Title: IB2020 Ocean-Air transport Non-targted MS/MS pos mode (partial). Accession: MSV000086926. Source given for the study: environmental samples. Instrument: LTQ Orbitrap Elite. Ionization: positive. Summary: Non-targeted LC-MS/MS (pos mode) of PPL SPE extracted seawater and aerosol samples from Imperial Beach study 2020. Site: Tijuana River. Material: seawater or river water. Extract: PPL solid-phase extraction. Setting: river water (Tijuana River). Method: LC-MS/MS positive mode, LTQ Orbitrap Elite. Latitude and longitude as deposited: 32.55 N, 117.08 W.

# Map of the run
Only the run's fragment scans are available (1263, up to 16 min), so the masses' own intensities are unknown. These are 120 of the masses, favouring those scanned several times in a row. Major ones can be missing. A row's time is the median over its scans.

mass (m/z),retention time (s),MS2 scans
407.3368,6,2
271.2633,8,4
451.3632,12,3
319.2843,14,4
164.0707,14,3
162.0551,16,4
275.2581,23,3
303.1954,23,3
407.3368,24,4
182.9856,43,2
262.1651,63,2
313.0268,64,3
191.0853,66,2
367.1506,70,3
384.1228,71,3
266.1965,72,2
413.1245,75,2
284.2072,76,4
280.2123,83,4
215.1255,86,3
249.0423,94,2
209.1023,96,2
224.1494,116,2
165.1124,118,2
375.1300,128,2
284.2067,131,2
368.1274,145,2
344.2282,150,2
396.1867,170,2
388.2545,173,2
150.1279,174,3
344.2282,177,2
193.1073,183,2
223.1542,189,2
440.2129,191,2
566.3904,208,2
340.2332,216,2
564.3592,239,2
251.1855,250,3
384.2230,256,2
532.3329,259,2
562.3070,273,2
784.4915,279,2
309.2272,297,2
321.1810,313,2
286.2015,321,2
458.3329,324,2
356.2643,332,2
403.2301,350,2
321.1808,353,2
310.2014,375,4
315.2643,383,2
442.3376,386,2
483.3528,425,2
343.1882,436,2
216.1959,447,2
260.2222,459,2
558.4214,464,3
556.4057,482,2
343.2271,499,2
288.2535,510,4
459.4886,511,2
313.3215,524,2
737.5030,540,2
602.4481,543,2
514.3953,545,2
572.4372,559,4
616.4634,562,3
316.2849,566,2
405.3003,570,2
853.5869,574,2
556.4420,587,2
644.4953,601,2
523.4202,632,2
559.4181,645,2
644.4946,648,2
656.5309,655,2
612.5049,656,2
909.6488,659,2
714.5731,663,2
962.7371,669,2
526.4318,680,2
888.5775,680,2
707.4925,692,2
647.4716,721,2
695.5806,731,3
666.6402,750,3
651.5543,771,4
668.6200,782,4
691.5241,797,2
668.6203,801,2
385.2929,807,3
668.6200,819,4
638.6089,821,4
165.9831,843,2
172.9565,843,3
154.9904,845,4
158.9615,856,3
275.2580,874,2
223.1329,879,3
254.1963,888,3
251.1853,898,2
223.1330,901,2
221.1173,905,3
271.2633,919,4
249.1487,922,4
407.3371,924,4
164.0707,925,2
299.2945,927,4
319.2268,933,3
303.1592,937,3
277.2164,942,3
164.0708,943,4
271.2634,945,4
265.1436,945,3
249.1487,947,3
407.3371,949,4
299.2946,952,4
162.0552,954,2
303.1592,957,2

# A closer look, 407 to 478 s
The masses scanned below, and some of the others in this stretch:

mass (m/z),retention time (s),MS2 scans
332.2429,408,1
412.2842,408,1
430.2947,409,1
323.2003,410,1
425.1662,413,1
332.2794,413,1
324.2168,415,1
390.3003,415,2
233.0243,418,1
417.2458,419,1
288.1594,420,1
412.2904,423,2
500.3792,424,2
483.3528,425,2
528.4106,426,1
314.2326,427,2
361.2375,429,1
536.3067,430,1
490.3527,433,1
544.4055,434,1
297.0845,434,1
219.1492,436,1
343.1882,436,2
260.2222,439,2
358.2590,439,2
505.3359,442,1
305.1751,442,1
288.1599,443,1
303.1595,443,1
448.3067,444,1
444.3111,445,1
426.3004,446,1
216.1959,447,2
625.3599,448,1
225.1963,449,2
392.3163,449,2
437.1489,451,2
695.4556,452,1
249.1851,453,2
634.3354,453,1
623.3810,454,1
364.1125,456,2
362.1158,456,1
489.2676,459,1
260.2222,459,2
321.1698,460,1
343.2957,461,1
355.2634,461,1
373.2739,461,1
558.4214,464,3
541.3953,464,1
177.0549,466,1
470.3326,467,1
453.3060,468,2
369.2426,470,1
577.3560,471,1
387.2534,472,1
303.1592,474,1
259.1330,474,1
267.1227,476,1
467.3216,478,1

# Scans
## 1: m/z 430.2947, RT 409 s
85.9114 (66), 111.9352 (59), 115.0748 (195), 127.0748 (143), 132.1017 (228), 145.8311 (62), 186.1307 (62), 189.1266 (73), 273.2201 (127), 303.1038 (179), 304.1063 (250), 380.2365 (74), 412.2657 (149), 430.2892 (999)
Ion formula probably C26H40NO4+. This scan alone may not settle the call.

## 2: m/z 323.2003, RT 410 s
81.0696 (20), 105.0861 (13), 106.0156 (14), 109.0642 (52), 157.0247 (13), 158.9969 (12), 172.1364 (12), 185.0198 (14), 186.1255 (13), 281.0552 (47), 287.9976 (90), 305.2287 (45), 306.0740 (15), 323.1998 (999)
By mass alone: 109.0642 C7H9O+, 81.0696 C6H9+.

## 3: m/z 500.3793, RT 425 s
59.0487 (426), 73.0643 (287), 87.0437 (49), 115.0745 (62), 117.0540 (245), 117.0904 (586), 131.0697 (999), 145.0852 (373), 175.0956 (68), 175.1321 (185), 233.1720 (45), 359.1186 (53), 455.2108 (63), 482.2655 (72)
Likely PPG (8), CC(O)COC(C)COC(C)COC(C)COC(C)COC(C)COC(C)COC(C)CO (C24H50O9, [M+NH4]+). (p = 0.76).
Fragment ions:
- 175.1321 = C9H19O3+
- 175.0956 = C8H15O4+
- 145.0852 = C7H13O3+
- 131.0697 = C6H11O3+
- 117.0904 = C6H13O2+
- 117.0540 = C5H9O3+
- 115.0745 = C6H11O2+
- 87.0437 = C4H7O2+
- 73.0643 = C4H9O+
- 59.0487 = C3H7O+
Ranked candidates for C24H50O9 [M+NH4]+:
- PPG (8), CC(O)COC(C)COC(C)COC(C)COC(C)COC(C)COC(C)COC(C)CO, p=0.76
- CC(O)COCC(C)OC(C)(C)OC(C)COCC(C)OC(C)(C)OC(C)COCC(C)O, p=0.05
- something else, p=0.19

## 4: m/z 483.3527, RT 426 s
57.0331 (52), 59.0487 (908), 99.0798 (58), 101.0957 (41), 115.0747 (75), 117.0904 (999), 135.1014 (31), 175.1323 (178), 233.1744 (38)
Appears at about the same time as scan 3, and together they fit one molecule, C24H50O9, as [M+NH4]+ there and [M+H]+ here. Level 2: PPG (8) | C24H50O9 | [M+H]+ | CC(O)COC(C)COC(C)COC(C)COC(C)COC(C)COC(C)COC(C)CO.
Fragment ions:
- 233.1744 = C12H25O4+
- 175.1323 = C9H19O3+
- 117.0904 = C6H13O2+
- 115.0747 = C6H11O2+
- 101.0957 = C6H13O+
- 99.0798 = C6H11O+
- 59.0487 = C3H7O+
- 57.0331 = C3H5O+

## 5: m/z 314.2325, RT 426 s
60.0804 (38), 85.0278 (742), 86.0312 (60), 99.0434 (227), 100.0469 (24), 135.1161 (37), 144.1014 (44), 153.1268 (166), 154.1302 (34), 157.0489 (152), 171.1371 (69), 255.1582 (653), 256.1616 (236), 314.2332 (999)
Fragments are those of a acylcarnitine. Mass fits CAR 10:1, C17H31NO4, as [M+H]+.
Fragment ions:
- 314.2332 = C17H32NO4+ (precursor)
- 255.1582 = C14H23O4+ loss of C3H9N
- 171.1371 = C10H19O2+
- 157.0489 = C7H9O4+
- 153.1268 = C10H17O+
- 144.1014 = C7H14NO2+
- 135.1161 = C10H15+
- 99.0434 = C5H7O2+
- 85.0278 = C4H5O2+
- 60.0804 = C3H10N+

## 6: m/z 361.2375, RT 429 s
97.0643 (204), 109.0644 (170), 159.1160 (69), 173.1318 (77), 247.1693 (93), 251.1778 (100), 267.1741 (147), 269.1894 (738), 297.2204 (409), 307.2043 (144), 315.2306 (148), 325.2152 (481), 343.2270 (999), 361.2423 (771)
Losses from the precursor: 2 H2O to 325.2152, CH2O2 to 315.2306, 3 H2O to 307.2043, CH2O2 + H2O to 297.2204. By mass alone: 173.1318 C13H17+, 159.1160 C12H15+, 109.0644 C7H9O+, 97.0643 C6H9O+.

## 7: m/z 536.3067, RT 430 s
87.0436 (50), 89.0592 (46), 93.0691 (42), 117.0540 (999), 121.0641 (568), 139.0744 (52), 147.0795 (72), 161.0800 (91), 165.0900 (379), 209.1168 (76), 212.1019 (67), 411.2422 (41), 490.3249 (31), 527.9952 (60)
[M+NH4]+ of C25H42O11; best candidate, uncertain: COC(=O)COCCOCCOCCOCCOCCOCCOCCOCCOc1ccccc1. (p = 0.56).
Fragment ions:
- 209.1168 = C12H17O3+
- 165.0900 = C10H13O2+
- 161.0800 = C7H13O4+
- 147.0795 = C10H11O+
- 139.0744 = C8H11O2+
- 121.0641 = C8H9O+
- 117.0540 = C5H9O3+
- 93.0691 = C7H9+
- 89.0592 = C4H9O2+
- 87.0436 = C4H7O2+
Ranked candidates for C25H42O11 [M+NH4]+:
- COC(=O)COCCOCCOCCOCCOCCOCCOCCOCCOc1ccccc1, p=0.56
- O=C(O)CCOCCOCCOCCOCCOCCOCCOCCOCCOc1ccccc1, p=0.08
- something else, p=0.36

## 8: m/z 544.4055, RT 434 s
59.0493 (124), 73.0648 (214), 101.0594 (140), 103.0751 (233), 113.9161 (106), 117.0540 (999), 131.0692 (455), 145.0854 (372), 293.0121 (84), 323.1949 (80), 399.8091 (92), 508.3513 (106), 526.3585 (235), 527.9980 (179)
Ion formula probably C26H58NO10+. This scan alone may not settle the call. (p = 0.73).
Fragment ions:
- 145.0854 = C7H13O3+
- 131.0692 = C6H11O3+
- 117.0540 = C5H9O3+
- 103.0751 = C5H11O2+
- 101.0594 = C5H9O2+
- 73.0648 = C4H9O+
- 59.0493 = C3H7O+

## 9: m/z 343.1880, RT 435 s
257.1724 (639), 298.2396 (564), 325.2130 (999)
Ion formula probably C14H32O7P+. This scan alone may not settle the call.

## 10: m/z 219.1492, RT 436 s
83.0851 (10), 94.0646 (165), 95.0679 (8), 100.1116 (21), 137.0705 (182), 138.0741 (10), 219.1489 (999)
Likely 1-cyclohexyl-3-phenylurea, O=C(Nc1ccccc1)NC1CCCCC1 (C13H18N2O, [M+H]+). (p = 0.76). Class: Benzene and substituted derivatives.
Fragment ions:
- 219.1489 = C13H19N2O+ (precursor)
- 137.0705 = C7H9N2O+ loss of C6H10
- 100.1116 = C6H14N+
- 94.0646 = C6H8N+
- 83.0851 = C6H11+
Ranked candidates for C13H18N2O [M+H]+:
- 1-cyclohexyl-3-phenylurea, O=C(Nc1ccccc1)NC1CCCCC1, p=0.76
- something else, p=0.24

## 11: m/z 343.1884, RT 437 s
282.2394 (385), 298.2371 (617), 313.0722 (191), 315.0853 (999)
Ion formula probably C14H32O7P+. This scan alone may not settle the call.

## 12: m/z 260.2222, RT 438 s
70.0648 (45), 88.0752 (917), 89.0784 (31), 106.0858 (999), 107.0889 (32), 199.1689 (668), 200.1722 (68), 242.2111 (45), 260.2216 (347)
Likely N,N-bis(2-hydroxyethyl)decanamide, CCCCCCCCCC(=O)N(CCO)CCO (C14H29NO3, [M+H]+). (p = 0.77).
Fragment ions:
- 260.2216 = C14H30NO3+ (precursor)
- 242.2111 = C14H28NO2+ loss of H2O
- 199.1689 = C12H23O2+ loss of C2H7NO
- 106.0858 = C4H12NO2+ (piece *N(CCO)CCO)
- 88.0752 = C4H10NO+
- 70.0648 = C4H8N+
Ranked candidates for C14H29NO3 [M+H]+:
- N,N-bis(2-hydroxyethyl)decanamide, CCCCCCCCCC(=O)N(CCO)CCO, p=0.77
- something else, p=0.23

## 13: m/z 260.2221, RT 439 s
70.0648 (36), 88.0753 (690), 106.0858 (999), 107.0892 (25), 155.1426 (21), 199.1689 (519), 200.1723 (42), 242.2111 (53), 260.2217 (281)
Likely N,N-bis(2-hydroxyethyl)decanamide, CCCCCCCCCC(=O)N(CCO)CCO (C14H29NO3, [M+H]+). (p = 0.77).
Fragment ions:
- 260.2217 = C14H30NO3+ (precursor)
- 242.2111 = C14H28NO2+ loss of H2O
- 199.1689 = C12H23O2+ loss of C2H7NO
- 106.0858 = C4H12NO2+ (piece *N(CCO)CCO)
- 88.0753 = C4H10NO+
Ranked candidates for C14H29NO3 [M+H]+:
- N,N-bis(2-hydroxyethyl)decanamide, CCCCCCCCCC(=O)N(CCO)CCO, p=0.77
- something else, p=0.23

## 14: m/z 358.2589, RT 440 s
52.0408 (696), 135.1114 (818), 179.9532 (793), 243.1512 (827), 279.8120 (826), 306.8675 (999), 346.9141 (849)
Ion formula C19H36NO5+; adduct and structure open. This scan alone may not settle the call.

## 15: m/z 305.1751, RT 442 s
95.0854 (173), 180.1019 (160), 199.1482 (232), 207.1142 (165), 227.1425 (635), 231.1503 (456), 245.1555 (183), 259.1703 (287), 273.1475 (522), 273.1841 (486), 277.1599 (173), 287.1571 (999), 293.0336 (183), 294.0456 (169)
Ion formula probably C18H25O4+.

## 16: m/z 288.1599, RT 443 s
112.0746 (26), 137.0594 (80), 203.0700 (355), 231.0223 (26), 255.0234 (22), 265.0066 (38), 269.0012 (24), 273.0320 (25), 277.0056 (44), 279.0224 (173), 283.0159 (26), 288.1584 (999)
Ion formula C17H22NO3+; adduct and structure open. This scan alone may not settle the call. (p = 0.98).
Fragment ions:
- 288.1584 = C17H22NO3+ (precursor)
- 203.0700 = C12H11O3+ loss of C5H11N
- 137.0594 = C8H9O2+
- 112.0746 = C6H10NO+

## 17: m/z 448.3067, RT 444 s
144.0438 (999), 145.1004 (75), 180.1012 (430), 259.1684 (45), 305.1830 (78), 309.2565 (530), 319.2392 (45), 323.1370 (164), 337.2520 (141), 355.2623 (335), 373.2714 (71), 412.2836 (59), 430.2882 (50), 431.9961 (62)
Formula candidates: C26H42NO5+ 0.74. Assuming C26H42NO5+: fragments: 412.2836 C26H38NO3+, 373.2714 C24H37O3+, 355.2623 C24H35O2+, 337.2520 C24H33O+, 309.2565 C23H33+, 259.1684 C17H23O2+, 180.1012 C10H14NO2+, 145.1004 C11H13+, 144.0438 C9H6NO+.

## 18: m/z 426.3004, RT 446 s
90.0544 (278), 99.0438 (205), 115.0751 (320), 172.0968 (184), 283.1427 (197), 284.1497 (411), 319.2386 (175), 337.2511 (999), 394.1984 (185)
By mass alone: 115.0751 C6H11O2+, 99.0438 C5H7O2+, 90.0544 C3H8NO2+.

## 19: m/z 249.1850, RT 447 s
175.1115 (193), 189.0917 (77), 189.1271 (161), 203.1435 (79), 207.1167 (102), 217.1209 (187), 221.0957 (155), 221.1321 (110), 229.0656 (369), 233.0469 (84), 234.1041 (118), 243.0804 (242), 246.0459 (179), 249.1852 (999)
Ion formula C16H25O2+; adduct and structure open. This scan alone may not settle the call.

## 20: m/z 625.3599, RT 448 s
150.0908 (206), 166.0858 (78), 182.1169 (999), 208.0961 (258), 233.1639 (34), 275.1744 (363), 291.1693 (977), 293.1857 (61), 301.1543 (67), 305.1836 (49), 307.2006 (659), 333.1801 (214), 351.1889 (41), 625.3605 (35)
Ion formula probably C34H49N4O7+. (p = 0.69).
Fragment ions:
- 625.3605 = C34H49N4O7+ (precursor)
- 351.1889 = C18H27N2O5+
- 333.1801 = C18H25N2O4+
- 307.2006 = C17H27N2O3+
- 301.1543 = C17H21N2O3+
- 293.1857 = C16H25N2O3+
- 291.1693 = C16H23N2O3+
- 275.1744 = C16H23N2O2+
- 208.0961 = C11H14NO3+
- 182.1169 = C10H16NO2+
- 166.0858 = C9H12NO2+
- 150.0908 = C9H12NO+

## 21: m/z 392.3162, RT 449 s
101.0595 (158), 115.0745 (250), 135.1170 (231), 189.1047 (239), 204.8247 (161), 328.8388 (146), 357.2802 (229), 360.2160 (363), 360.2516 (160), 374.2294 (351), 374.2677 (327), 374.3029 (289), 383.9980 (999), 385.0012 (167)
Ion C24H42NO3+, likely [M+H]+ of C24H41NO3; structure open.

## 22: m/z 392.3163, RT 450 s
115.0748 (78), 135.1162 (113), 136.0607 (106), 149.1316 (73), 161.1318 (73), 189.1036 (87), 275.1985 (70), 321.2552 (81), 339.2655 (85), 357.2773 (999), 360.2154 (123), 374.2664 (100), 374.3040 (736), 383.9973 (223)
Ion C24H42NO3+, likely [M+H]+ of C24H41NO3; structure open. (p = 0.73).
Fragment ions:
- 374.3040 = C24H40NO2+ loss of H2O
- 357.2773 = C24H37O2+ loss of H2O + NH3
- 275.1985 = C18H27O2+
- 161.1318 = C12H17+
- 149.1316 = C11H17+
- 135.1162 = C10H15+
- 115.0748 = C6H11O2+
Ranked candidates for C24H41NO3 [M+H]+:
- CC(CCC(=O)O)C1CCC2C3CCC4CC(N)CCC4(C)C3CC(O)C12C, p=0.09
- CC(CCC(=O)O)C1CCC2C3C(O)CC4CC(N)CCC4(C)C3CCC12C, p=0.09
- CC(CCC(=O)O)C1C(N)CC2C3CCC4CCCCC4(C)C3CC(O)C21C, p=0.04
- CC(CCC(=O)O)C1CCC2C3CCC4CC(O)CCC4(C)C3CC(N)C12C, p=0.03
- something else, p=0.75

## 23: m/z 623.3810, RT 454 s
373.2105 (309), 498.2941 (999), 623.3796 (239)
Ion formula probably C35H51N4O6+. (p = 0.67).
Fragment ions:
- 623.3796 = C35H51N4O6+ (precursor)
- 498.2941 = C28H40N3O5+
- 373.2105 = C21H29N2O4+

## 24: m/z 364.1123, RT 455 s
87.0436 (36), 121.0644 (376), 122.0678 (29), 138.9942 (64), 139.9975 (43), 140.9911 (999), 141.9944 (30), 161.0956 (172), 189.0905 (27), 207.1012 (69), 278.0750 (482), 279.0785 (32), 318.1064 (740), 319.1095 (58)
Ion formula probably C19H21ClNO4+. What was isolated is the M+2 isotope of that ion.

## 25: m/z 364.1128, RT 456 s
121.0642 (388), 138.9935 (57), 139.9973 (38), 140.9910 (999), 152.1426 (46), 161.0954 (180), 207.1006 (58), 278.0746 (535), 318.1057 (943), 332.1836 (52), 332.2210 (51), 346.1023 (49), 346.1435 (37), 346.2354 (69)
Ion formula probably C19H21ClNO4+. What was isolated is the M+2 isotope of that ion.

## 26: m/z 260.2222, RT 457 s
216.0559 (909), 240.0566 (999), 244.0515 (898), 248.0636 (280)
Ion formula C14H30NO3+; adduct and structure open. This scan alone may not settle the call.

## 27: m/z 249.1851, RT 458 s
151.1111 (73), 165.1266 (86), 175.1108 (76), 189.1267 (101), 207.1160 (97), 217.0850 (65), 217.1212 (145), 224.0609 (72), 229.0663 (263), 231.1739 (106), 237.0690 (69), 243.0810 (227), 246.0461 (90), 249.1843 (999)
Ion formula probably C16H25O2+.

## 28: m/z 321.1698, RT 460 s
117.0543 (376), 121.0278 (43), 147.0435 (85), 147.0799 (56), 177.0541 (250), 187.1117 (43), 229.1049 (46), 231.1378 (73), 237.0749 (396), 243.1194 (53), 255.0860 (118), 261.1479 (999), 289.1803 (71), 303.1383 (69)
Ion C18H25O5+, likely [M+H]+ of C18H24O5; structure open. (p = 0.86).
Fragment ions:
- 261.1479 = C16H21O3+ loss of C2H4O2
- 237.0749 = C12H13O5+ loss of C6H12
- 231.1378 = C15H19O2+ loss of C3H6O3
- 187.1117 = C13H15O+
- 177.0541 = C10H9O3+
- 147.0799 = C10H11O+
- 147.0435 = C9H7O2+
- 121.0278 = C7H5O2+
- 117.0543 = C5H9O3+

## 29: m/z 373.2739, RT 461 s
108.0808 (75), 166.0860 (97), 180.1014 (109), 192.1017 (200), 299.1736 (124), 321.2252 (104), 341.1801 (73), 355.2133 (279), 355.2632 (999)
Ion formula probably C24H37O3+.

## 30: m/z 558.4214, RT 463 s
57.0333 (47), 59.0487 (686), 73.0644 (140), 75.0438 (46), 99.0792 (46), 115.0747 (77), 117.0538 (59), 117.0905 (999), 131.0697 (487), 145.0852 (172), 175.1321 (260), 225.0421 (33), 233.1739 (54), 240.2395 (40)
Likely PPG (9), CC(O)COC(C)COC(C)COC(C)COC(C)COC(C)COC(C)COC(C)COC(C)CO (C27H56O10, [M+NH4]+). (p = 0.90).
Fragment ions:
- 233.1739 = C12H25O4+
- 175.1321 = C9H19O3+
- 145.0852 = C7H13O3+
- 131.0697 = C6H11O3+
- 117.0905 = C6H13O2+
- 117.0538 = C5H9O3+
- 115.0747 = C6H11O2+
- 99.0792 = C6H11O+
- 75.0438 = C3H7O2+
- 73.0644 = C4H9O+
- 59.0487 = C3H7O+
- 57.0333 = C3H5O+
Ranked candidates for C27H56O10 [M+NH4]+:
- PPG (9), CC(O)COC(C)COC(C)COC(C)COC(C)COC(C)COC(C)COC(C)COC(C)CO, p=0.90
- something else, p=0.10

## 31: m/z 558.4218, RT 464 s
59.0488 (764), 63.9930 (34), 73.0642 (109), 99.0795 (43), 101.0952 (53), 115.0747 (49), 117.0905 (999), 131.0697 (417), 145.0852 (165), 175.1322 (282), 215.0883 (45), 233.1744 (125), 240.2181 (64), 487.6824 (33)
Likely PPG (9), CC(O)COC(C)COC(C)COC(C)COC(C)COC(C)COC(C)COC(C)COC(C)CO (C27H56O10, [M+NH4]+). (p = 0.90).
Fragment ions:
- 233.1744 = C12H25O4+
- 175.1322 = C9H19O3+
- 145.0852 = C7H13O3+
- 131.0697 = C6H11O3+
- 117.0905 = C6H13O2+
- 115.0747 = C6H11O2+
- 101.0952 = C6H13O+
- 99.0795 = C6H11O+
- 73.0642 = C4H9O+
- 59.0488 = C3H7O+
Ranked candidates for C27H56O10 [M+NH4]+:
- PPG (9), CC(O)COC(C)COC(C)COC(C)COC(C)COC(C)COC(C)COC(C)COC(C)CO, p=0.90
- something else, p=0.10

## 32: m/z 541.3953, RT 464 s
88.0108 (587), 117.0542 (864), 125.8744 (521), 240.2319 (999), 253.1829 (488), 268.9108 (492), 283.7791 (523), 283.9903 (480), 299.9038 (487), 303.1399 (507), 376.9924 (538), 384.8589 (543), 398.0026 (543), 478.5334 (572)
Ion formula probably C27H57O10+. This scan alone may not settle the call.

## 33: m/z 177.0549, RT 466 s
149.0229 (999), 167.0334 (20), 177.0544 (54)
Ion formula C10H9O3+; adduct and structure open. (p = 0.95).
Fragment ions:
- 177.0544 = C10H9O3+ (precursor)
- 149.0229 = C8H5O3+ loss of C2H4

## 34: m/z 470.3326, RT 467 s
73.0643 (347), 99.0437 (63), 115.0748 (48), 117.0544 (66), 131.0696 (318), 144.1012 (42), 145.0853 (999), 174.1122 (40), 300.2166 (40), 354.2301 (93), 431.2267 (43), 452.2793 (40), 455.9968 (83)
Ion C22H48NO9+, likely [M+NH4]+ of C22H44O9; structure open. (p = 0.75).
Fragment ions:
- 174.1122 = C8H16NO3+
- 145.0853 = C7H13O3+
- 131.0696 = C6H11O3+
- 117.0544 = C5H9O3+
- 115.0748 = C6H11O2+
- 99.0437 = C5H7O2+
- 73.0643 = C4H9O+
Ranked candidates for C22H44O9 [M+NH4]+:
- CCOC(=O)CCOCCOCCOCCOCCOCCOCCOCC(C)CC, p=0.13
- CCCCCOCCOCCOCCOCCOCCOCCOCCC(=O)OCC, p=0.05
- something else, p=0.82

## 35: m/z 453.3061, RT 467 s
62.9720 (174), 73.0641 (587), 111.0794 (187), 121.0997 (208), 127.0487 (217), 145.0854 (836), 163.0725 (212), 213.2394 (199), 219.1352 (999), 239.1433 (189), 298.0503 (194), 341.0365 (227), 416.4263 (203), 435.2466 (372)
By mass alone: 145.0854 C7H13O3+, 73.0641 C4H9O+.

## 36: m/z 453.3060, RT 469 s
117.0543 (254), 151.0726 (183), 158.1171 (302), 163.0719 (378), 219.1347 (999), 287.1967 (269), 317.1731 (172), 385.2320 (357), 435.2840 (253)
By mass alone: 158.1171 C8H16NO2+, 117.0543 C5H9O3+.

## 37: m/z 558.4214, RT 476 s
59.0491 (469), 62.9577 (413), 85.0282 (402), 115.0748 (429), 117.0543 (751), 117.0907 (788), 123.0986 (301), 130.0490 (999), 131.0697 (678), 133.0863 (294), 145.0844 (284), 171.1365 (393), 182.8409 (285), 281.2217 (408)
Ion formula C27H60NO10+; adduct and structure open. (p = 0.96). Class: Organooxygen compounds. This scan alone may not settle the call.
Fragment ions:
- 171.1365 = C10H19O2+
- 145.0844 = C7H13O3+
- 133.0863 = C6H13O3+
- 131.0697 = C6H11O3+
- 117.0907 = C6H13O2+
- 117.0543 = C5H9O3+
- 115.0748 = C6H11O2+
- 85.0282 = C4H5O2+
- 59.0491 = C3H7O+

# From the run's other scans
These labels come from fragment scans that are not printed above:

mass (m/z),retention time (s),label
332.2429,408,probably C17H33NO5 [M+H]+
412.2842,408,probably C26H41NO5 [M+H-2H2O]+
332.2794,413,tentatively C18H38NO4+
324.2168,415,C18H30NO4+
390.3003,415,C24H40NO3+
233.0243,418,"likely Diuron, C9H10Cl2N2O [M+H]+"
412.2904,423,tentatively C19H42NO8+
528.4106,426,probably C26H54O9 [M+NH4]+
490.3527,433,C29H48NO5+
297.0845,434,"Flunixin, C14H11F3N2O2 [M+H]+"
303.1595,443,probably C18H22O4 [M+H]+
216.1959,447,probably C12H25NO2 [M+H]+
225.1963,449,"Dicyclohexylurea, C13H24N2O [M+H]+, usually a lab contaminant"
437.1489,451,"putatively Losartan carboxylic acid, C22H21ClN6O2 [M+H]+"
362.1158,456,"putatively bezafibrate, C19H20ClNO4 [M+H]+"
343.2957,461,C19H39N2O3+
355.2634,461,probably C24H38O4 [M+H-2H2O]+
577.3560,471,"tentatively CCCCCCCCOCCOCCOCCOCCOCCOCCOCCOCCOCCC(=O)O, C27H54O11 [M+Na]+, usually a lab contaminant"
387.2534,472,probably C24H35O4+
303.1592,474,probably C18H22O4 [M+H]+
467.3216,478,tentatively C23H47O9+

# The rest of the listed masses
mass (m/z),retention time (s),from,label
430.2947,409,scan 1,tentatively C26H40NO4+
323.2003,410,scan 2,unknown
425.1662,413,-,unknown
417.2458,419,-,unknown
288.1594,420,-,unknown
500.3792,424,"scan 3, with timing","probably [M+NH4]+ of the molecule that gives 483.3528 (putatively PPG (8)), usually a lab contaminant"
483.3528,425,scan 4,"putatively PPG (8), C24H50O9 [M+H]+, usually a lab contaminant"
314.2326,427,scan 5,"CAR 10:1, C17H31NO4 [M+H]+"
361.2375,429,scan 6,unknown
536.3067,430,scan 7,"tentatively COC(=O)COCCOCCOCCOCCOCCOCCOCCOCCOc1ccccc1, C25H42O11 [M+NH4]+, usually a lab contaminant"
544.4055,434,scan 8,tentatively C26H58NO10+
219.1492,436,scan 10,"likely 1-cyclohexyl-3-phenylurea, C13H18N2O [M+H]+"
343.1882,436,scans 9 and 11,tentatively C14H32O7P+
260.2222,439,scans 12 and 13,"likely N,N-bis(2-hydroxyethyl)decanamide, C14H29NO3 [M+H]+, usually a lab contaminant"
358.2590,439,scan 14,probably C19H36NO5+
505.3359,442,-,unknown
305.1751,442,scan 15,tentatively C18H25O4+
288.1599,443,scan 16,probably C17H22NO3+
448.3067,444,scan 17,unknown
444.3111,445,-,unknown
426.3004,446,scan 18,unknown
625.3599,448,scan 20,tentatively C34H49N4O7+
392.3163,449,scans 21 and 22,probably C24H41NO3 [M+H]+
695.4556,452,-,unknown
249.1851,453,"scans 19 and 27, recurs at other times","probably C16H25O2+ (perhaps background, or a peak's tail)"
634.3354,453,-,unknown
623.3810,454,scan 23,tentatively C35H51N4O6+
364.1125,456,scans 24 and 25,perhaps an isotope peak of C19H21ClNO4+
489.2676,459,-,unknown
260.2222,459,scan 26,probably C14H30NO3+
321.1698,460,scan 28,probably C18H24O5 [M+H]+
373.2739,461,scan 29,tentatively C24H37O3+
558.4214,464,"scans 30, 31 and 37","likely PPG (9), C27H56O10 [M+NH4]+, usually a lab contaminant"
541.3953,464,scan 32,tentatively C27H57O10+
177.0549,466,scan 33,C10H9O3+
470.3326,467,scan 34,probably C22H44O9 [M+NH4]+
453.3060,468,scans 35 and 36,unknown
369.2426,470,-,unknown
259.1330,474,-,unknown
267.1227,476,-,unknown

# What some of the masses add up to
- At 425 s, 2 masses probably come from one molecule, putatively PPG (8) (C24H50O9), usually a lab contaminant: 483.3528 [M+H]+ and 500.3792 [M+NH4]+.